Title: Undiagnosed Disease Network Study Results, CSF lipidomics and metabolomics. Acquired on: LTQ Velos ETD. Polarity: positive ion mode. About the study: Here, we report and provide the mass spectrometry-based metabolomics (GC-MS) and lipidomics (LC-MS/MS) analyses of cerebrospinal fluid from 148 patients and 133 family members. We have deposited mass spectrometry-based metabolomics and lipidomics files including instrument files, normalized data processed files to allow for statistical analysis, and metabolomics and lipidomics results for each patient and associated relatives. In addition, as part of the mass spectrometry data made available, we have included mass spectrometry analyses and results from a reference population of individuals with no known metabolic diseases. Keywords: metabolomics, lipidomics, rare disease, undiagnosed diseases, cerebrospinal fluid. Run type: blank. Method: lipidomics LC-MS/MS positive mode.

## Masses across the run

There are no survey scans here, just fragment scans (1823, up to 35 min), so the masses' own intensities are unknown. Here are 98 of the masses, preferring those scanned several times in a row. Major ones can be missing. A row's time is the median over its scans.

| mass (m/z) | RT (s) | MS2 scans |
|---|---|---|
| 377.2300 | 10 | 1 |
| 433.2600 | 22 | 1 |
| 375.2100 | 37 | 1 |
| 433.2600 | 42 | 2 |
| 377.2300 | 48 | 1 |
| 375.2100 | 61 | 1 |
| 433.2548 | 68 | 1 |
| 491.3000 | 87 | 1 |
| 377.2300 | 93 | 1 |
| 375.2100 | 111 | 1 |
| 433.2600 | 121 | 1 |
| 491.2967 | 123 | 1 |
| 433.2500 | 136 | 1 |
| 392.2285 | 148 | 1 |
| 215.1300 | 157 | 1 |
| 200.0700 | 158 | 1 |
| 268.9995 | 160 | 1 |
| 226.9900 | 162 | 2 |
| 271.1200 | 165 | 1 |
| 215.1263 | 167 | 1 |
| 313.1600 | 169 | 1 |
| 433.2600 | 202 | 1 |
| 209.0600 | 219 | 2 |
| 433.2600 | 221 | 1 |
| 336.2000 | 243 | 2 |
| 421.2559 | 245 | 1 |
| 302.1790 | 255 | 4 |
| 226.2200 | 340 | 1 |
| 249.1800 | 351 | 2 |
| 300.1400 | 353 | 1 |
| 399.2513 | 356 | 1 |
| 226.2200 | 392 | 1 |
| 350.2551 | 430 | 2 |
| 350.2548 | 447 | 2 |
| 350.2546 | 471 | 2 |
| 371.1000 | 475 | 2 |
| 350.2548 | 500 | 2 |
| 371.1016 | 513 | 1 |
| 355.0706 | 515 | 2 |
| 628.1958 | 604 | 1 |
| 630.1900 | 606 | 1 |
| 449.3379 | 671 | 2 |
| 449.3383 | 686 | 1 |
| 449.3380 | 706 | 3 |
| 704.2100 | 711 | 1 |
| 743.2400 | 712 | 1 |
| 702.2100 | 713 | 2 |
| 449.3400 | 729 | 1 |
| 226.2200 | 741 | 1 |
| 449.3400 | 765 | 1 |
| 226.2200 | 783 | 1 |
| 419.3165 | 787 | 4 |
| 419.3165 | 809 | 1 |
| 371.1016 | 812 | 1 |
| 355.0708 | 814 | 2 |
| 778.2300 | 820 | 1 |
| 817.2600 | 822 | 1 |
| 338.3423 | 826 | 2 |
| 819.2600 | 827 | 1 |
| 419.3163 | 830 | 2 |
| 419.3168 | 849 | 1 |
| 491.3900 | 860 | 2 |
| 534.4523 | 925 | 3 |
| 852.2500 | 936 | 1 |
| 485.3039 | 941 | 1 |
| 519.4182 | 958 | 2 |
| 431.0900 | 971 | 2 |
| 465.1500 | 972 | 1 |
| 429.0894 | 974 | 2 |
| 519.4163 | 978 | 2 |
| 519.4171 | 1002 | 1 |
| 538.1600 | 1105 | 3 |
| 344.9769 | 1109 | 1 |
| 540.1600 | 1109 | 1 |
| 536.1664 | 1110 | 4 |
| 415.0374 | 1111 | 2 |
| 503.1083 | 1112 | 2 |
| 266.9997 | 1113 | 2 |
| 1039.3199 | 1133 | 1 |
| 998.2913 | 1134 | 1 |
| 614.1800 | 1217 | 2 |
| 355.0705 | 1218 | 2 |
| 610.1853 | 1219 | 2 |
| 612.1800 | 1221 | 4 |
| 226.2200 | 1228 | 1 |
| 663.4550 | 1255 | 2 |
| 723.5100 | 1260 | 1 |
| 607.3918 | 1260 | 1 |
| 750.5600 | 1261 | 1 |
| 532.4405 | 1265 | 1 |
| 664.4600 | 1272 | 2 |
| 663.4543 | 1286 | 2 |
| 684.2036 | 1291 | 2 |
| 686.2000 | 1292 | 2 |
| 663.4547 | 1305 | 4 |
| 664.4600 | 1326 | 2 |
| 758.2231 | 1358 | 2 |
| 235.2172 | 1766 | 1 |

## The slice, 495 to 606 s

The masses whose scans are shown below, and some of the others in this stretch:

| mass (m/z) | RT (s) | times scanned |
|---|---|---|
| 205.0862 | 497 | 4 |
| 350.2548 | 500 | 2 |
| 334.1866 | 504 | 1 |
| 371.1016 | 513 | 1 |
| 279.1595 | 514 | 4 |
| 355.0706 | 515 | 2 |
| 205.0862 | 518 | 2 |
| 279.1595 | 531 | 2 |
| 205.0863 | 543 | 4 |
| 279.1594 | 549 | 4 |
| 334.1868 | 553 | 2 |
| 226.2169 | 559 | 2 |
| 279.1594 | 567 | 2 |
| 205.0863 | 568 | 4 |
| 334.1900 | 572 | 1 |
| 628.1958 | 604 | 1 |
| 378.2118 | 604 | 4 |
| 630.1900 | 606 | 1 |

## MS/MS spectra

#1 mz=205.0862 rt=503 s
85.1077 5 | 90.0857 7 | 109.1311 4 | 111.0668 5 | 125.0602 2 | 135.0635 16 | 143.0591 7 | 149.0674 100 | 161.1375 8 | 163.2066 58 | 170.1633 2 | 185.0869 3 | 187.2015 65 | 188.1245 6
Tentative composition C12H13O3+. A better scan would help confirm this. Much of the strong signal is not assigned to this ion.

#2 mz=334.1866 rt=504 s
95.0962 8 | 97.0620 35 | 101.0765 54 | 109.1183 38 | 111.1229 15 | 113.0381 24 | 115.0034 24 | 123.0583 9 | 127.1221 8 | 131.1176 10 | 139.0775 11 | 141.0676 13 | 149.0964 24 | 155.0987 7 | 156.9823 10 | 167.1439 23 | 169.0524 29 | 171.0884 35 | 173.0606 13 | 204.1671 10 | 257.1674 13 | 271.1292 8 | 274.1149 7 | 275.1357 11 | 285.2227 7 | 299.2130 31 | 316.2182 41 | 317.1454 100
By mass alone: 127.1221 C7H15N2+, 115.0034 C4H3O4+. No formula scored well. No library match.

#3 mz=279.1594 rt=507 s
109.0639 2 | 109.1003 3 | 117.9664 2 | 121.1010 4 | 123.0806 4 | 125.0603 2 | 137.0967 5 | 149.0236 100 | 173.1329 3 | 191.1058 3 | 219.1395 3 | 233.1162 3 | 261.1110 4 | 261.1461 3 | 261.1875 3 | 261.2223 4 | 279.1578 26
Likely formula C16H22O4 ([M+H]+, ion C16H23O4+). Confidence 0.95.
Peak formulas, by exact mass:
  123.0806 C8H11O+
  137.0967 C9H13O+
  149.0236 C8H5O3+
  279.1578 C16H23O4+ precursor

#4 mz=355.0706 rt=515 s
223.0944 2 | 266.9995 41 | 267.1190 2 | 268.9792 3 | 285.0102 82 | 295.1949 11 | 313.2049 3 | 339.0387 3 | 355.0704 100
Reads as siloxane background ion. Confidence 0.95.

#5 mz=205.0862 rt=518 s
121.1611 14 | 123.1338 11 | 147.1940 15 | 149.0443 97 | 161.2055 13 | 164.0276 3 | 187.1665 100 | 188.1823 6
Tentative composition C12H13O3+. A better scan would help confirm this. Much of the strong signal is not assigned to this ion.

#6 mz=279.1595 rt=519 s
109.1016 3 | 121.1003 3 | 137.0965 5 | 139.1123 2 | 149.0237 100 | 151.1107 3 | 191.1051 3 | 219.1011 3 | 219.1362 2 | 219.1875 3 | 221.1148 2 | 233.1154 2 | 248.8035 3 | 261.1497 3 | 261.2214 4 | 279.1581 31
Likely formula C16H22O4 ([M+H]+, ion C16H23O4+). Confidence 0.95. Class: Benzene and substituted derivatives.
Peak formulas, by exact mass:
  137.0965 C9H13O+
  149.0237 C8H5O3+
  279.1581 C16H23O4+ precursor

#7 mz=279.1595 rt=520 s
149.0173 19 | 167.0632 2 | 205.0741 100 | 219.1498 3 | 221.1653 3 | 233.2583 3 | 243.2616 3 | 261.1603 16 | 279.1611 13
The ion is C16H23O4+. A better scan would help confirm this. Much of the strong signal is not assigned to this ion.

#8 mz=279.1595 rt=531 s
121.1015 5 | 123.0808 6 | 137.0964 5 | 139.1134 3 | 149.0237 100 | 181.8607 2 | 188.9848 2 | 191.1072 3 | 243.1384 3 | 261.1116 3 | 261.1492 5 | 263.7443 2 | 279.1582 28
Likely formula C16H22O4 ([M+H]+, ion C16H23O4+). Confidence 0.75. Class: Benzene and substituted derivatives.
Peak formulas, by exact mass:
  121.1015 C9H13+
  123.0808 C8H11O+
  137.0964 C9H13O+
  149.0237 C8H5O3+
  261.1492 C16H21O3+ (loss of H2O)
  279.1582 C16H23O4+ precursor

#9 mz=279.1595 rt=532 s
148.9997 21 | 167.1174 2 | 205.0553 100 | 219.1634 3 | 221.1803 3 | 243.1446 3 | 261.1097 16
The ion is C16H23O4+. A better scan would help confirm this. Much of the strong signal is not assigned to this ion.

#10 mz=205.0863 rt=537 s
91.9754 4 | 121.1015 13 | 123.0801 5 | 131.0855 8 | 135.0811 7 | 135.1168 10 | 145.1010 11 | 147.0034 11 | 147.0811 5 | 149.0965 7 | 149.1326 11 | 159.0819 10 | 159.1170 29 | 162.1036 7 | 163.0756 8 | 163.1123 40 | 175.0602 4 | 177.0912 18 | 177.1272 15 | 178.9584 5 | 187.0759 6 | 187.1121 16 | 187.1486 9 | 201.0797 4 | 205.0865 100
Tentative composition C12H13O3+. A better scan would help confirm this.

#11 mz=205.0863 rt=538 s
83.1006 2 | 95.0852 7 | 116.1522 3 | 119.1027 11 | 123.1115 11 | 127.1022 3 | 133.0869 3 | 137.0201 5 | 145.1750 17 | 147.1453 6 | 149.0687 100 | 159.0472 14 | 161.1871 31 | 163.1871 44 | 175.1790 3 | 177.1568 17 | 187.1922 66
Tentative composition C12H13O3+. A better scan would help confirm this. Much of the strong signal is not assigned to this ion.

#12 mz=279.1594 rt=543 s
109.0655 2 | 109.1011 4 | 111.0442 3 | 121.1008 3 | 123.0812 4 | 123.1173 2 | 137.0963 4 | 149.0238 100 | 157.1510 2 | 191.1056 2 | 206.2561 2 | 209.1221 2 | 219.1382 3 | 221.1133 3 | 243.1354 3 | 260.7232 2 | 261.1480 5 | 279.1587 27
Likely formula C16H22O4 ([M+H]+, ion C16H23O4+). Confidence 0.74.
Peak formulas, by exact mass:
  109.1011 C8H13+
  149.0238 C8H5O3+
  261.1480 C16H21O3+ (loss of H2O)
  279.1587 C16H23O4+ precursor

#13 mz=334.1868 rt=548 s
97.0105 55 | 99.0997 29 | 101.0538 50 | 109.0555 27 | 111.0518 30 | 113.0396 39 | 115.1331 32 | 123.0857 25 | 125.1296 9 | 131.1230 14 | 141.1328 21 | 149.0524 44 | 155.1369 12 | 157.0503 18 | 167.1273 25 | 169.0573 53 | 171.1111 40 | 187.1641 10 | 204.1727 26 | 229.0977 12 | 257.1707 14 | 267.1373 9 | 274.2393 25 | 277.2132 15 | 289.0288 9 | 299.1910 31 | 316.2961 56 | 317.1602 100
Neutral losses: NH3 to 317.1602. By mass alone: 113.0396 C9H5+. No formula scored well. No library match.

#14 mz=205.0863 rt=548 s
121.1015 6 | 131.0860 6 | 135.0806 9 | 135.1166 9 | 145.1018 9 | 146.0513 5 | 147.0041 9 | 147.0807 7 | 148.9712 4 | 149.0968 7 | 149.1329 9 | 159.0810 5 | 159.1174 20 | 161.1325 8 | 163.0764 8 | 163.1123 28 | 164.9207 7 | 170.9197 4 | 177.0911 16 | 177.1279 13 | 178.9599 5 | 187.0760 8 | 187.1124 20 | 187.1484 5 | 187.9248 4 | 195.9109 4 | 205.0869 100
Tentative composition C12H13O3+. A better scan would help confirm this.

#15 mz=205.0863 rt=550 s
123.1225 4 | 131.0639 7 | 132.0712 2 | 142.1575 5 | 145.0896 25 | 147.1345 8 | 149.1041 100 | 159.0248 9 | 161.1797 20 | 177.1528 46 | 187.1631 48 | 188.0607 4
Tentative composition C12H13O3+. A better scan would help confirm this. Much of the strong signal is not assigned to this ion.

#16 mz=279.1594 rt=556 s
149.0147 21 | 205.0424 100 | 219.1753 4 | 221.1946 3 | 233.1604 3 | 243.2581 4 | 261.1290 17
The ion is C16H23O4+. A better scan would help confirm this. Much of the strong signal is not assigned to this ion.

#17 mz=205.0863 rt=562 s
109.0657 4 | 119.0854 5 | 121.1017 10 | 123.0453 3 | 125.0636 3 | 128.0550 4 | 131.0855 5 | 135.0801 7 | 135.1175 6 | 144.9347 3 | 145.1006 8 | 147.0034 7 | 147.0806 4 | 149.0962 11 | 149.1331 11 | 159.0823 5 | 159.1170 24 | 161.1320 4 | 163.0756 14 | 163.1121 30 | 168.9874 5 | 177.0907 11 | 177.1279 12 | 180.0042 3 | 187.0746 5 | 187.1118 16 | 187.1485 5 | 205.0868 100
Tentative composition C12H13O3+. A better scan would help confirm this.

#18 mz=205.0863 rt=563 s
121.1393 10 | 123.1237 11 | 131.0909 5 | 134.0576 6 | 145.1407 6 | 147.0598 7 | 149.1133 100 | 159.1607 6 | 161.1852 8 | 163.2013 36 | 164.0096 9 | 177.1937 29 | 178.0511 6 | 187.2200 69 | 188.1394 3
Tentative composition C12H13O3+. A better scan would help confirm this. Much of the strong signal is not assigned to this ion.

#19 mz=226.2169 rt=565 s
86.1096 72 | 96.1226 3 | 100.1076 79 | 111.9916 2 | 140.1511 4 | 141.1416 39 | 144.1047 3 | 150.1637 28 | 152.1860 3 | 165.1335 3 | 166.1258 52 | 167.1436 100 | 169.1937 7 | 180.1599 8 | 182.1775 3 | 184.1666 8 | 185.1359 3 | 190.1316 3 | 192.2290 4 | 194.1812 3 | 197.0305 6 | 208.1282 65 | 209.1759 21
Tentative composition C14H28NO+.

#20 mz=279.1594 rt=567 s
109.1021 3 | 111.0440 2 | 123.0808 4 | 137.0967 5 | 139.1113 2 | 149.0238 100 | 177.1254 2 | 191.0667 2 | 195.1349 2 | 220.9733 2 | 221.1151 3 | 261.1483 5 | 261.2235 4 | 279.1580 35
Tentatively Dibutyl phthalate, CCCCOC(=O)c1ccccc1C(=O)OCCCC or a related isomer (C16H22O4, [M+H]+). Confidence 0.50.
Peak formulas, by exact mass:
  137.0967 C9H13O+
  149.0238 C8H5O3+
  261.1483 C16H21O3+ (loss of H2O)
  279.1580 C16H23O4+ precursor

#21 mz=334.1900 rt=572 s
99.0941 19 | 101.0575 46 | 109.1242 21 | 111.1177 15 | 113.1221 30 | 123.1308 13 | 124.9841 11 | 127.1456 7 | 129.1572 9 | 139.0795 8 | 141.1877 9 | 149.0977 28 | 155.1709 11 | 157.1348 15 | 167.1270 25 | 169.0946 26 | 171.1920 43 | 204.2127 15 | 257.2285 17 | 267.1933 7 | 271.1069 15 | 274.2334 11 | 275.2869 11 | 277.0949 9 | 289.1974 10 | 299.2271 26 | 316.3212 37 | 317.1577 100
By mass alone: 157.1348 C8H17N2O+, 111.1177 C8H15+. No formula scored well. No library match.

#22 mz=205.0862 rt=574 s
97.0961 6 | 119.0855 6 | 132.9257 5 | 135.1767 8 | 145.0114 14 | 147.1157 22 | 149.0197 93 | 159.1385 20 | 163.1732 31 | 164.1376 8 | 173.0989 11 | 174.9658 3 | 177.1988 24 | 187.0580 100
Tentative composition C12H13O3+. A better scan would help confirm this. Much of the strong signal is not assigned to this ion.

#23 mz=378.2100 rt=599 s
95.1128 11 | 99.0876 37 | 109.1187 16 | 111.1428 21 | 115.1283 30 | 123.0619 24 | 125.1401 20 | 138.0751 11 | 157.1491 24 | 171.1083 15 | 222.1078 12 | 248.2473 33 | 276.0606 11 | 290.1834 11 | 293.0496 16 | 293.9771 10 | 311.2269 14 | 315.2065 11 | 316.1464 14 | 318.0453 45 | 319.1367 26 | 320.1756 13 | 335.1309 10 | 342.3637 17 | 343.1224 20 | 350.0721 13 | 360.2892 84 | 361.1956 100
Neutral losses: C3H9N to 319.1367. No formula scored well. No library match.

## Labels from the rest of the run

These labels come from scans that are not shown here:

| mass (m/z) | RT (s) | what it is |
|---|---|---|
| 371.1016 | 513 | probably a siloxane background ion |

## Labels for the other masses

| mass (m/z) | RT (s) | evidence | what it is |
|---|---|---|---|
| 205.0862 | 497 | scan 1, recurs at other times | tentatively C12H13O3+ (the spectrum may be mixed) (perhaps background, or a peak's tail) |
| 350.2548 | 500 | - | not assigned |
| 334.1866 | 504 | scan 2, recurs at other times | not assigned (perhaps background, or a peak's tail) |
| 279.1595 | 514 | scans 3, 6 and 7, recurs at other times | probably C16H22O4 [M+H]+ (perhaps background, or a peak's tail) |
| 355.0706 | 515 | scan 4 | probably a siloxane background ion |
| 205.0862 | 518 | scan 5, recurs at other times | tentatively C12H13O3+ (the spectrum may be mixed) (perhaps background, or a peak's tail) |
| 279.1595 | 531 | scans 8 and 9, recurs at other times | probably C16H22O4 [M+H]+ (perhaps background, or a peak's tail) |
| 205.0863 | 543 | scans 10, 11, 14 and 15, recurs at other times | tentatively C12H13O3+ (perhaps background, or a peak's tail) |
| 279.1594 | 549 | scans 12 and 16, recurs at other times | probably C16H22O4 [M+H]+ (perhaps background, or a peak's tail) |
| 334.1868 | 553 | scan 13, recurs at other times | not assigned (perhaps background, or a peak's tail) |
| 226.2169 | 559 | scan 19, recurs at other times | tentatively C14H28NO+ (perhaps background, or a peak's tail) |
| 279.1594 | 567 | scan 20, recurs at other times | tentatively Dibutyl phthalate or an isomer, C16H22O4 [M+H]+, usually a lab contaminant (perhaps background, or a peak's tail) |
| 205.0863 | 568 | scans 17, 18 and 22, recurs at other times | tentatively C12H13O3+ (perhaps background, or a peak's tail) |
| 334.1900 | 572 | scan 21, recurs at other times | not assigned (perhaps background, or a peak's tail) |
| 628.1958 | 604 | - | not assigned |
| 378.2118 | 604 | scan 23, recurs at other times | not assigned (perhaps background, or a peak's tail) |
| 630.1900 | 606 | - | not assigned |